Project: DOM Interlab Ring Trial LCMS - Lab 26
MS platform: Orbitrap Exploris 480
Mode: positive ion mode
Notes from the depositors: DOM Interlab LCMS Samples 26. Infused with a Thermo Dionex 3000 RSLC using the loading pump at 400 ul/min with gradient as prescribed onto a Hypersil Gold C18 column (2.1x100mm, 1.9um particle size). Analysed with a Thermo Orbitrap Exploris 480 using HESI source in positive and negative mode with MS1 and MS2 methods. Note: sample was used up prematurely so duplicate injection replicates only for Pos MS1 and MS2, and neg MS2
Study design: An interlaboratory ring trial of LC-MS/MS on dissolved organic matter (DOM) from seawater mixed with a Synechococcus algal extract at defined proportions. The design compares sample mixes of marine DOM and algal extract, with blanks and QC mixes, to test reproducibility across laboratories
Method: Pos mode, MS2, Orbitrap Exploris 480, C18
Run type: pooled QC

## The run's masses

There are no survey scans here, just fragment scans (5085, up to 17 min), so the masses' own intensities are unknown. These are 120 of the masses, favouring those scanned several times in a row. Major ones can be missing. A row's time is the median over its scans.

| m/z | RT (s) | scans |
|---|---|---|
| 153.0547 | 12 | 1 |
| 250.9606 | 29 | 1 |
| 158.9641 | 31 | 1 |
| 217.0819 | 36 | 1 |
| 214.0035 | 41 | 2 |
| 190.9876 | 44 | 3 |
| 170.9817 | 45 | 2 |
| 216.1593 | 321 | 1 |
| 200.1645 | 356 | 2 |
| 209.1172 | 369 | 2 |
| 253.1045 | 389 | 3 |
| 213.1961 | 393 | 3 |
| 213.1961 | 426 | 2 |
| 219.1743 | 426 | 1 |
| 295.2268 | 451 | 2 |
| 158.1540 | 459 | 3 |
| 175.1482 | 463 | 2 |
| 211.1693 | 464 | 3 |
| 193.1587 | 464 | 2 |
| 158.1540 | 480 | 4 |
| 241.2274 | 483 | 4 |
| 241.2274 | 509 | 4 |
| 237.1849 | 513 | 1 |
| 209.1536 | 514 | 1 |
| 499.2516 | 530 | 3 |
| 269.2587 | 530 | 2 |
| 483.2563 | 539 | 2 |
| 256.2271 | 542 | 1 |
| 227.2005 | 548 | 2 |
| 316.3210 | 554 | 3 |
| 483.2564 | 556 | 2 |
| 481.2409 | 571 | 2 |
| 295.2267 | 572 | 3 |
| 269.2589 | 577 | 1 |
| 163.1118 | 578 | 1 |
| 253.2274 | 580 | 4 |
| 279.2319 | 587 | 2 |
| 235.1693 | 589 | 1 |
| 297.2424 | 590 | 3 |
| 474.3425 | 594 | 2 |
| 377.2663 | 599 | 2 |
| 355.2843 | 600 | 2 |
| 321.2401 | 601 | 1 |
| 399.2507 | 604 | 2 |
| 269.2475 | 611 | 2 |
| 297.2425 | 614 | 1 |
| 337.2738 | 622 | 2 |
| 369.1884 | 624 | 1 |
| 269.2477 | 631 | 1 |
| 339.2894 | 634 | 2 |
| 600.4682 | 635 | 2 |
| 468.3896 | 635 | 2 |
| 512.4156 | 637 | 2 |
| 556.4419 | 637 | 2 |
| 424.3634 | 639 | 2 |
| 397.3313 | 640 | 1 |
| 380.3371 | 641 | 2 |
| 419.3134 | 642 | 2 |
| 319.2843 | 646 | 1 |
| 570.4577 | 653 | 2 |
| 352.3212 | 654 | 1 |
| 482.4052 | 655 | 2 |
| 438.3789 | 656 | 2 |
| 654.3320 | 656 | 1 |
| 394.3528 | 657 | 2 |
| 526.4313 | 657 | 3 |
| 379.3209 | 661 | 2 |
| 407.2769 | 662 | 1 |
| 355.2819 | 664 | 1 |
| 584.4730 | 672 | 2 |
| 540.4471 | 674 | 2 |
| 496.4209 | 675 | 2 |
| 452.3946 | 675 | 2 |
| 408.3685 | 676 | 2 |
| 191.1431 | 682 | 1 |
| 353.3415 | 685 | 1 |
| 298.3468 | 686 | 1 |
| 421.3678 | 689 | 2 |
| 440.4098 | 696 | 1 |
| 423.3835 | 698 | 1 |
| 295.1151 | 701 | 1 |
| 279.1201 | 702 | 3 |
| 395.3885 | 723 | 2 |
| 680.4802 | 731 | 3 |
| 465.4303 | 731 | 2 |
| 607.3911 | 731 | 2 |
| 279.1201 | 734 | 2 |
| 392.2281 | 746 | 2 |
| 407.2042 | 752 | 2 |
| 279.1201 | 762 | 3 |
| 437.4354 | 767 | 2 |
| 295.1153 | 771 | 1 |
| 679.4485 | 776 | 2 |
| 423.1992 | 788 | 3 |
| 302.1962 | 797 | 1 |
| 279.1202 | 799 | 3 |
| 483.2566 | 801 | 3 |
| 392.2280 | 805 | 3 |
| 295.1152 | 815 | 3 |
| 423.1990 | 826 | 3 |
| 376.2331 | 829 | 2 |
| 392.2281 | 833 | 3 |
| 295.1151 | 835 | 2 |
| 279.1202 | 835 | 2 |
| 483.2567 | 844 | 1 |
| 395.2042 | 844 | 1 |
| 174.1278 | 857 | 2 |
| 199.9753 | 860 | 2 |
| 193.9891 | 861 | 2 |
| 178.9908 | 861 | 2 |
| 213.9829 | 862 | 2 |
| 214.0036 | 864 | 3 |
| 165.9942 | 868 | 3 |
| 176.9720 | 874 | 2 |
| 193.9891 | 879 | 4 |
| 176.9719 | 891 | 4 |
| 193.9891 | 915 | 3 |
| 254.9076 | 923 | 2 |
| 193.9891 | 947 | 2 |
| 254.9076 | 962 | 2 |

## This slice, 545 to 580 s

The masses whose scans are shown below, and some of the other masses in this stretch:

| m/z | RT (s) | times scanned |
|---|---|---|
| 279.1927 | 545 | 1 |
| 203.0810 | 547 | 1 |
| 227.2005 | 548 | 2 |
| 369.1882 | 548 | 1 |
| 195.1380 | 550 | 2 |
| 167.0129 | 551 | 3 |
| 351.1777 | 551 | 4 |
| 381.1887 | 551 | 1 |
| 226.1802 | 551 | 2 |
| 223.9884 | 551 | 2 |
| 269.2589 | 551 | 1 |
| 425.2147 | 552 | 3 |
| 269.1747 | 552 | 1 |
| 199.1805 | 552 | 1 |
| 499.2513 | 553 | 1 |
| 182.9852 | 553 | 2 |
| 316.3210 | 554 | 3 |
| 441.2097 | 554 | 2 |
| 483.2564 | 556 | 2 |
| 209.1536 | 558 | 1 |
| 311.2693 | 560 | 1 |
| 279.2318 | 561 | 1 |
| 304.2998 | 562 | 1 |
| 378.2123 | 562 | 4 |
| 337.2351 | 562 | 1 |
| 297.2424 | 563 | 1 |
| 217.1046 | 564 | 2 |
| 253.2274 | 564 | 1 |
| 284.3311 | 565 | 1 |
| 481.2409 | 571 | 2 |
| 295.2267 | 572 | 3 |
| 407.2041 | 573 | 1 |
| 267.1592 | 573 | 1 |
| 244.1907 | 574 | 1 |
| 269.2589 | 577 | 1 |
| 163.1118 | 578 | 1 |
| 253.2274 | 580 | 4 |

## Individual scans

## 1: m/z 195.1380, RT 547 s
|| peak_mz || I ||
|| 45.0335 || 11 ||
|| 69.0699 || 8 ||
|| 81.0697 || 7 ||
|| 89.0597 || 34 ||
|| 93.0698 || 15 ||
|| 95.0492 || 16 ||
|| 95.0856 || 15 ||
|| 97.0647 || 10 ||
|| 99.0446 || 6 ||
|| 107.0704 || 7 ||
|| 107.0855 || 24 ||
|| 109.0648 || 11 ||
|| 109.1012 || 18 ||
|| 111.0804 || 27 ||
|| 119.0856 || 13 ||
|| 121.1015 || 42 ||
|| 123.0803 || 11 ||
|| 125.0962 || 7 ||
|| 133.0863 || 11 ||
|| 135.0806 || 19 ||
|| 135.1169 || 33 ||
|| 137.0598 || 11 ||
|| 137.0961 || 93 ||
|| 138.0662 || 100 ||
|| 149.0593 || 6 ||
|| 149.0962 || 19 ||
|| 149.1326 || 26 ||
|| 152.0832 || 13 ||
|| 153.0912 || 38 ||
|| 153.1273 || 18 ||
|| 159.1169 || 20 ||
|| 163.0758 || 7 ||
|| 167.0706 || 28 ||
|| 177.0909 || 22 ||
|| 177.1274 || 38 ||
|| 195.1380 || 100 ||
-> C12H19O2+; most likely C12H18O2 as [M+H]+. No structure assigned.
Annotated peaks:
- 195.1380 C12H19O2+ (precursor)
- 177.1274 C12H17O+ loss of H2O
- 159.1169 C12H15+ loss of 2 H2O
- 153.1273 C10H17O+ loss of C2H2O
- 153.0912 C9H13O2+ loss of C3H6
- 152.0832 C9H12O2+•
- 149.1326 C11H17+ loss of CH2O2
- 149.0962 C10H13O+ loss of C2H6O
- 137.0961 C9H13O+ loss of C3H6O
- 137.0598 C8H9O2+ loss of C4H10
- 135.1169 C10H15+ loss of C2H4O2
- 135.0806 C9H11O+ loss of C3H8O
- 125.0962 C8H13O+ loss of C4H6O
- 121.1015 C9H13+ loss of C3H6O2
- 119.0856 C9H11+ loss of C3H8O2
- 111.0804 C7H11O+ loss of C5H8O
- 109.1012 C8H13+ loss of C4H6O2
- 109.0648 C7H9O+ loss of C5H10O
- 107.0855 C8H11+ loss of C4H8O2
- 99.0446 C5H7O2+ loss of C7H12
- 97.0647 C6H9O+ loss of C6H10O
- 95.0856 C7H11+
- 95.0492 C6H7O+
- 93.0698 C7H9+
- 81.0697 C6H9+
- 69.0699 C5H9+
- 45.0335 C2H5O+

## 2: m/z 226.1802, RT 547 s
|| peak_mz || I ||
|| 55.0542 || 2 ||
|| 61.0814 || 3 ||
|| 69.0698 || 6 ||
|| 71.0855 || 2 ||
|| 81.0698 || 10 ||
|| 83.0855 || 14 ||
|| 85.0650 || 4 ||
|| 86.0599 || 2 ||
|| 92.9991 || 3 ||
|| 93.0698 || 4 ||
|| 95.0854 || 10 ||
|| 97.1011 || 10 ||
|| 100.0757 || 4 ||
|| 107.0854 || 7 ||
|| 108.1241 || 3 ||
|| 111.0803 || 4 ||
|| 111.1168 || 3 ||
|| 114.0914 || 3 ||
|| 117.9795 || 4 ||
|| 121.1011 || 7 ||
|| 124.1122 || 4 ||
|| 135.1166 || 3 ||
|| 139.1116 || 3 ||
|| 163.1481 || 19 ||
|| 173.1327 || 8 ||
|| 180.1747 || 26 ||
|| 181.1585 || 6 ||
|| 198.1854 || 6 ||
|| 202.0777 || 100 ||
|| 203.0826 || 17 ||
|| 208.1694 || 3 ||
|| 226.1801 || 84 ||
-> Ion formula C13H24NO2+; adduct and structure open.

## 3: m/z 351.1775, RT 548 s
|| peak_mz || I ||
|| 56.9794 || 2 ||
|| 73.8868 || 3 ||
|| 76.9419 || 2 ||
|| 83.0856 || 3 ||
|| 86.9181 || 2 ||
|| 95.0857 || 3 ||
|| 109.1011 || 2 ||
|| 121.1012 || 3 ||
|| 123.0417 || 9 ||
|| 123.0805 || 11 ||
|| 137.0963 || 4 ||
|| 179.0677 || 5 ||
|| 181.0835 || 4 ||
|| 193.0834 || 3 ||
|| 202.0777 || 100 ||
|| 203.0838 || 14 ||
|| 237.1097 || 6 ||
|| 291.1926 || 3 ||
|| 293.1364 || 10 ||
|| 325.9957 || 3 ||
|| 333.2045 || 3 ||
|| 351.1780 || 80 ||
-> Tentative composition C17H28NaO6+. Another ion of the same compound would help confirm this.

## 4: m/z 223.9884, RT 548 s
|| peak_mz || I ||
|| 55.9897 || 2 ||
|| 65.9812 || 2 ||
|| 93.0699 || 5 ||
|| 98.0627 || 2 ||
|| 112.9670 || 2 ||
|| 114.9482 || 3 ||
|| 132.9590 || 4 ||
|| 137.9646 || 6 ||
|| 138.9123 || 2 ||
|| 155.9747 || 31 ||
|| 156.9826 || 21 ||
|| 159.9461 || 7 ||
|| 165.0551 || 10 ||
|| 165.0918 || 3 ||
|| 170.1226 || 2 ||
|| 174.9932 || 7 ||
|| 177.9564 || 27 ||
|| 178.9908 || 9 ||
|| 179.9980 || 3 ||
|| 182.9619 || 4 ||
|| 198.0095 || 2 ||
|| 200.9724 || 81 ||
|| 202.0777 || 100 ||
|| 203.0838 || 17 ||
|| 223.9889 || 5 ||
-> Reads as metal adduct ion.

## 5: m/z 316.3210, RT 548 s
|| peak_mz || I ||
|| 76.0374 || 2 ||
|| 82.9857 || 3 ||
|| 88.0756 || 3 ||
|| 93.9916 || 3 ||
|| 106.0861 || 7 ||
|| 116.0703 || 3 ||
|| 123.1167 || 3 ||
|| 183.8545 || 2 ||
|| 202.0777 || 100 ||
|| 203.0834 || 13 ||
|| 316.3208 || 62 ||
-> Tentative composition C19H42NO2+. A better scan would help confirm this. Some main peaks are unassigned, so the spectrum may be mixed.

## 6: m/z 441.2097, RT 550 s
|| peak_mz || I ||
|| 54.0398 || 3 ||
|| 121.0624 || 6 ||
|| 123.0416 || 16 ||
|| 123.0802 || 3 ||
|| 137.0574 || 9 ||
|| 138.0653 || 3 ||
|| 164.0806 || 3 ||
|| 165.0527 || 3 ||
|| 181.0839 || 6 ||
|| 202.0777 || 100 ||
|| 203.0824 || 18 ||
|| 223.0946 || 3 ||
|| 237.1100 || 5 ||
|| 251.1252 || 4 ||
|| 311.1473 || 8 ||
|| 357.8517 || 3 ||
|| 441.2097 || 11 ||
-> Ranked ion formulas (unconfirmed): C20H34NaO9+, score 0.46. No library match.

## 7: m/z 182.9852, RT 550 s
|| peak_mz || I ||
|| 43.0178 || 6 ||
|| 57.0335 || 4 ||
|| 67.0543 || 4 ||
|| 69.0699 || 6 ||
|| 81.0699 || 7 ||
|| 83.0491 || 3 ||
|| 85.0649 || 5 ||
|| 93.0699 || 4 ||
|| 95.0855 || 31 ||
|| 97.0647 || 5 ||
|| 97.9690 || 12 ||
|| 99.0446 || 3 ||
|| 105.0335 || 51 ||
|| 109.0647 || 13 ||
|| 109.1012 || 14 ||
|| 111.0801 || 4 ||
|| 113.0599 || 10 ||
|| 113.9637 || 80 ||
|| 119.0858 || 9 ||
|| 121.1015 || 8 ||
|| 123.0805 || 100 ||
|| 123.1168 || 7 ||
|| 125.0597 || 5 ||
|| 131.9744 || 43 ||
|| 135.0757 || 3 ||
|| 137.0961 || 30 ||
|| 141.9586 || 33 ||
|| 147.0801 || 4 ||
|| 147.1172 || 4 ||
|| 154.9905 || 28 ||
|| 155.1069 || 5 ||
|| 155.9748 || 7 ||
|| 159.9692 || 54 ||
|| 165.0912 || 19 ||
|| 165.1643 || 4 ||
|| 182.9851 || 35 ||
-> Probably not a sample metabolite as such: iron adduct ion, FeC5H7N2O2+. A better scan would help confirm this.

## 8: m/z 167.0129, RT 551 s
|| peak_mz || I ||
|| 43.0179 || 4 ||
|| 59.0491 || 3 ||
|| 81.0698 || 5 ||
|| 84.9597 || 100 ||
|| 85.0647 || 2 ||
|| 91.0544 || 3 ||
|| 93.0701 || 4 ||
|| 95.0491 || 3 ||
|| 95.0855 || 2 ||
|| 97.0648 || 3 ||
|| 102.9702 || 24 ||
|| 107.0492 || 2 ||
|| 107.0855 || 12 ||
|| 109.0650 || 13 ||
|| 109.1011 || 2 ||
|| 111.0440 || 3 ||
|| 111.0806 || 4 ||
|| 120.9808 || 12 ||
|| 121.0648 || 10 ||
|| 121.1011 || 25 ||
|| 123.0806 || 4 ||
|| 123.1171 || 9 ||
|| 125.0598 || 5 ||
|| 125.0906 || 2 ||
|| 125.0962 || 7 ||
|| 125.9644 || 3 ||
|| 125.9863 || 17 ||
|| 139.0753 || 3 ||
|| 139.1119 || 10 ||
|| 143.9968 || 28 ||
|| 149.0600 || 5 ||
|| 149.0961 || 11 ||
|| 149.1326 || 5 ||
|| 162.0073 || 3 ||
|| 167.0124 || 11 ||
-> Reads as inorganic or metal-containing ion. A better scan would help confirm this.

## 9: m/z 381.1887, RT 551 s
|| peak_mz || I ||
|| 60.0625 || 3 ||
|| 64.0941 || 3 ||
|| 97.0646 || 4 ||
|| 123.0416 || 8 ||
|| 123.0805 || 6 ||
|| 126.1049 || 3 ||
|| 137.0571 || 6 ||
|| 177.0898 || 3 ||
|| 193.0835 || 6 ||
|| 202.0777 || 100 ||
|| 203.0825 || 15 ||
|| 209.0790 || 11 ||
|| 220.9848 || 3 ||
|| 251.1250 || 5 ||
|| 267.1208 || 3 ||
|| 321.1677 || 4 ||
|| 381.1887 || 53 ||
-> C18H30NaO7+; most likely C18H30O7 as [M+Na]+. No structure assigned.

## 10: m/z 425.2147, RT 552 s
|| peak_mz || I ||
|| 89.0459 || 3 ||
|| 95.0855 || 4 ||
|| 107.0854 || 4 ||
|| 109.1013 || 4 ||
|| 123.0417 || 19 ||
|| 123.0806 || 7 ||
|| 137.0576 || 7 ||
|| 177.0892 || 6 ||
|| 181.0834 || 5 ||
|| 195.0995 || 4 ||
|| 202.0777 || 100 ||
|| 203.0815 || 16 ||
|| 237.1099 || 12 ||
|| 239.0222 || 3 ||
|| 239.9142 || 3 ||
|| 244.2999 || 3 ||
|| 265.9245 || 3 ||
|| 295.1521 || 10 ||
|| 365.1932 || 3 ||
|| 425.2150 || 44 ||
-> Tentative composition C20H34NaO8+. This spectrum alone may not be enough to confirm it.
Annotated peaks:
- 425.2150 C20H34NaO8+ (precursor)
- 295.1521 C14H24NaO5+
- 237.1099 C11H18NaO4+
- 181.0834 C8H14NaO3+
- 177.0892 C9H14NaO2+
- 137.0576 C6H10NaO2+
- 123.0417 C5H8NaO2+
- 95.0855 C7H11+

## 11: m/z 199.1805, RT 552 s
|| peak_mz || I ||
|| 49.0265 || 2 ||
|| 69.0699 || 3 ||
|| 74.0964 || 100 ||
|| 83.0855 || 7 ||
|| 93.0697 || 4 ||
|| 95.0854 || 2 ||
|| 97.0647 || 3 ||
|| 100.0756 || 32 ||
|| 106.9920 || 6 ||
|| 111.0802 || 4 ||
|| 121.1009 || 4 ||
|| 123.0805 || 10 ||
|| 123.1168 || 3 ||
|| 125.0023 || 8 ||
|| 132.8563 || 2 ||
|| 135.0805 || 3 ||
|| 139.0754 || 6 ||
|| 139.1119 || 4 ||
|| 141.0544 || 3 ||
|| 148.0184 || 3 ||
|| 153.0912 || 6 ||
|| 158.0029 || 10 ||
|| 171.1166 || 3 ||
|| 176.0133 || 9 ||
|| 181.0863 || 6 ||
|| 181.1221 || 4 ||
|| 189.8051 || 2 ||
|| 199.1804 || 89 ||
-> Tentatively 3-cyclohexyl-1,1-diethylurea, CCN(CC)C(=O)NC1CCCCC1 or a related isomer (C11H22N2O, [M+H]+). Class: Organic carbonic acids and derivatives.
Possible structures for C11H22N2O [M+H]+ (probability):
- 0.47 3-cyclohexyl-1,1-diethylurea, CCN(CC)C(=O)NC1CCCCC1
- 0.53 not listed
Annotated peaks:
- 199.1804 C11H23N2O+ (precursor)
- 121.1009 C9H13+
- 111.0802 C7H11O+ loss of C4H12N2
- 100.0756 C5H10NO+ loss of C6H13N
- 93.0697 C7H9+
- 83.0855 C6H11+
- 74.0964 C4H12N+

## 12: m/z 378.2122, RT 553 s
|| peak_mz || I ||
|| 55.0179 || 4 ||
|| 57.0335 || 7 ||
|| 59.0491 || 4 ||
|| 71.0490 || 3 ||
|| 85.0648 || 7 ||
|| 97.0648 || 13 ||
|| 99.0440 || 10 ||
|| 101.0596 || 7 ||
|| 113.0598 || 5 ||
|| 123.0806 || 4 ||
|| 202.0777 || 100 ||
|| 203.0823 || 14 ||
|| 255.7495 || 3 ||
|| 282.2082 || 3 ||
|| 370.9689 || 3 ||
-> Tentative composition C17H32NO8+.
Possible structures for C17H28O8 [M+NH4]+ (probability):
- 0.19 C(OCC(COCC1CO1)(COCC1CO1)COCC1CO1)C1CO1
- 0.81 not listed
Annotated peaks:
- 113.0598 C6H9O2+
- 101.0596 C5H9O2+
- 99.0440 C5H7O2+
- 97.0648 C6H9O+
- 85.0648 C5H9O+
- 59.0491 C3H7O+
- 57.0335 C3H5O+

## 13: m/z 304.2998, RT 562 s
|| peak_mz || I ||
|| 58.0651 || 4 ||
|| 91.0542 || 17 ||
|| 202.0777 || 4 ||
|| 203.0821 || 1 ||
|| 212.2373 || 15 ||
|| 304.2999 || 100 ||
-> Ion formula C21H38N+; adduct and structure open. Class: Benzene and substituted derivatives.
Annotated peaks:
- 304.2999 C21H38N+ (precursor)
- 212.2373 C14H30N+ loss of C7H8
- 91.0542 C7H7+
- 58.0651 C3H8N+

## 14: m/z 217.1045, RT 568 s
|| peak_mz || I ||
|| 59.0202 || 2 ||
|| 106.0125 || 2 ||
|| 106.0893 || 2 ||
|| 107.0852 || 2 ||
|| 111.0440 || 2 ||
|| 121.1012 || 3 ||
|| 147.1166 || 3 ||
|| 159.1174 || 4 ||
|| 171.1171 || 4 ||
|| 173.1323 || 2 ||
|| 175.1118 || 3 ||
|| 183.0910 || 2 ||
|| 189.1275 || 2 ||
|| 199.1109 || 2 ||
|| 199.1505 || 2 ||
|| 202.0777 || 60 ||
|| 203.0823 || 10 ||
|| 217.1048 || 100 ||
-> Low-mass fragments fit 171.1171 C13H15+. No confident formula. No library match.

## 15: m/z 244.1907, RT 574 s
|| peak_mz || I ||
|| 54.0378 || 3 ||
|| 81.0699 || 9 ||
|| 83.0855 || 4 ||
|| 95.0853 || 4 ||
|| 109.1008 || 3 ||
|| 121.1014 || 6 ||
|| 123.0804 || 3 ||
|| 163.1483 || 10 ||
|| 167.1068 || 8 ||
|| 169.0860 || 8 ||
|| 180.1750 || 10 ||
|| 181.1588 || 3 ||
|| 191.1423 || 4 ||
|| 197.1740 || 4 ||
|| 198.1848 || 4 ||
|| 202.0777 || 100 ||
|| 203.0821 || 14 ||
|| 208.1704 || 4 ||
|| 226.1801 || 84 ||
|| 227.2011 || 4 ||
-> C13H26NO3+; most likely C13H25NO3 as [M+H]+. No structure assigned. Some main peaks are unassigned, so the spectrum may be mixed.

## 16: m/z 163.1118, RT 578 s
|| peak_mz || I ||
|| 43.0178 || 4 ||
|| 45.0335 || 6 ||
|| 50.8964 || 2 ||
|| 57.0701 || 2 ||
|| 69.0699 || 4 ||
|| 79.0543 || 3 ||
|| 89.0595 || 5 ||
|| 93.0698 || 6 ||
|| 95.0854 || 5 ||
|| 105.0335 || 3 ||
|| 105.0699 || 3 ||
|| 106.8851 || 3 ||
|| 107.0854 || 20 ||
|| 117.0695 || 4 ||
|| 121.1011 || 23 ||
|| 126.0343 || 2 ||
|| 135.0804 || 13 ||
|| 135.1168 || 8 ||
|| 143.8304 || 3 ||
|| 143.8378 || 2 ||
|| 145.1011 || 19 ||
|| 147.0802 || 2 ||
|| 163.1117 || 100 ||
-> Ion formula C11H15O+; adduct and structure open.
Annotated peaks:
- 163.1117 C11H15O+ (precursor)
- 147.0802 C10H11O+ loss of CH4
- 145.1011 C11H13+ loss of H2O
- 135.1168 C10H15+ loss of CO
- 135.0804 C9H11O+ loss of C2H4
- 121.1011 C9H13+ loss of C2H2O
- 117.0695 C9H9+ loss of C2H6O
- 107.0854 C8H11+ loss of C3H4O
- 105.0699 C8H9+ loss of C3H6O
- 105.0335 C7H5O+ loss of C4H10
- 95.0854 C7H11+ loss of C4H4O
- 93.0698 C7H9+ loss of C4H6O
- 79.0543 C6H7+ loss of C5H8O
- 69.0699 C5H9+ loss of C6H6O
- 57.0701 C4H9+
- 45.0335 C2H5O+
- 43.0178 C2H3O+

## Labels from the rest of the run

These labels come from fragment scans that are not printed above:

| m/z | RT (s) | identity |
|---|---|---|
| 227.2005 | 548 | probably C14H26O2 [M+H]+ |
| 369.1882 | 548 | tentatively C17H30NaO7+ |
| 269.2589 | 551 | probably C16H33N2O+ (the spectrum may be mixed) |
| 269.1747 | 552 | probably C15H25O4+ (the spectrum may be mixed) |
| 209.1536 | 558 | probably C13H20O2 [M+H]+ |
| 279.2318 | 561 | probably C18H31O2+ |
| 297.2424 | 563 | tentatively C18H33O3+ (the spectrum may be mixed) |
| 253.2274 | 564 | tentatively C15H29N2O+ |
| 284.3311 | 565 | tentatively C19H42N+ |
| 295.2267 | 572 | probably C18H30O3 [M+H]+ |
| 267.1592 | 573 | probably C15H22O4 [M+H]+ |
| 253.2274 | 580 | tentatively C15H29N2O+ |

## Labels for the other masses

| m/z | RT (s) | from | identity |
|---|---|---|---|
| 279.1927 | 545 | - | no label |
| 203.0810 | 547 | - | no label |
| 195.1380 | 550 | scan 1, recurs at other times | probably C12H18O2 [M+H]+ (perhaps background, or a peak's tail) |
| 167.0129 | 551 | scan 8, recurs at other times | probably an inorganic or metal-containing ion (perhaps background, or a peak's tail) |
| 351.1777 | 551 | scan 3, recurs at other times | tentatively C17H28NaO6+ (perhaps background, or a peak's tail) |
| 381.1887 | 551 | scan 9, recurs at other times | probably C18H30O7 [M+Na]+ (perhaps background, or a peak's tail) |
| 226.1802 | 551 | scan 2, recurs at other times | probably C13H24NO2+ (perhaps background, or a peak's tail) |
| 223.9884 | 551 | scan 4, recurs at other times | probably a metal adduct ion (perhaps background, or a peak's tail) |
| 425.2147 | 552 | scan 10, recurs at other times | tentatively C20H34NaO8+ (perhaps background, or a peak's tail) |
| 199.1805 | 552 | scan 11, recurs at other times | tentatively 3-cyclohexyl-1,1-diethylurea or an isomer, C11H22N2O [M+H]+ (perhaps background, or a peak's tail) |
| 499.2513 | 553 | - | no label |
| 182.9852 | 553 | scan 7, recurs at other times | probably an iron adduct ion (perhaps background, or a peak's tail) |
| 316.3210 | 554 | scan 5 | tentatively C19H42NO2+ (the spectrum may be mixed) |
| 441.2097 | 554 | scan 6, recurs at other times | no label (perhaps background, or a peak's tail) |
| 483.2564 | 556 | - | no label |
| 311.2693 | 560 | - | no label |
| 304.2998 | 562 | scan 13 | C21H38N+ |
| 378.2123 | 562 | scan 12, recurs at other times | tentatively C17H32NO8+ (perhaps background, or a peak's tail) |
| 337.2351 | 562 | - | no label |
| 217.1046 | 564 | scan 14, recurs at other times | no label (perhaps background, or a peak's tail) |
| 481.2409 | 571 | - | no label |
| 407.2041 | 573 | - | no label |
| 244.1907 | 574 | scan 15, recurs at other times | probably C13H25NO3 [M+H]+ (the spectrum may be mixed) (perhaps background, or a peak's tail) |
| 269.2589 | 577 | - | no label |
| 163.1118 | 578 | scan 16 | C11H15O+ |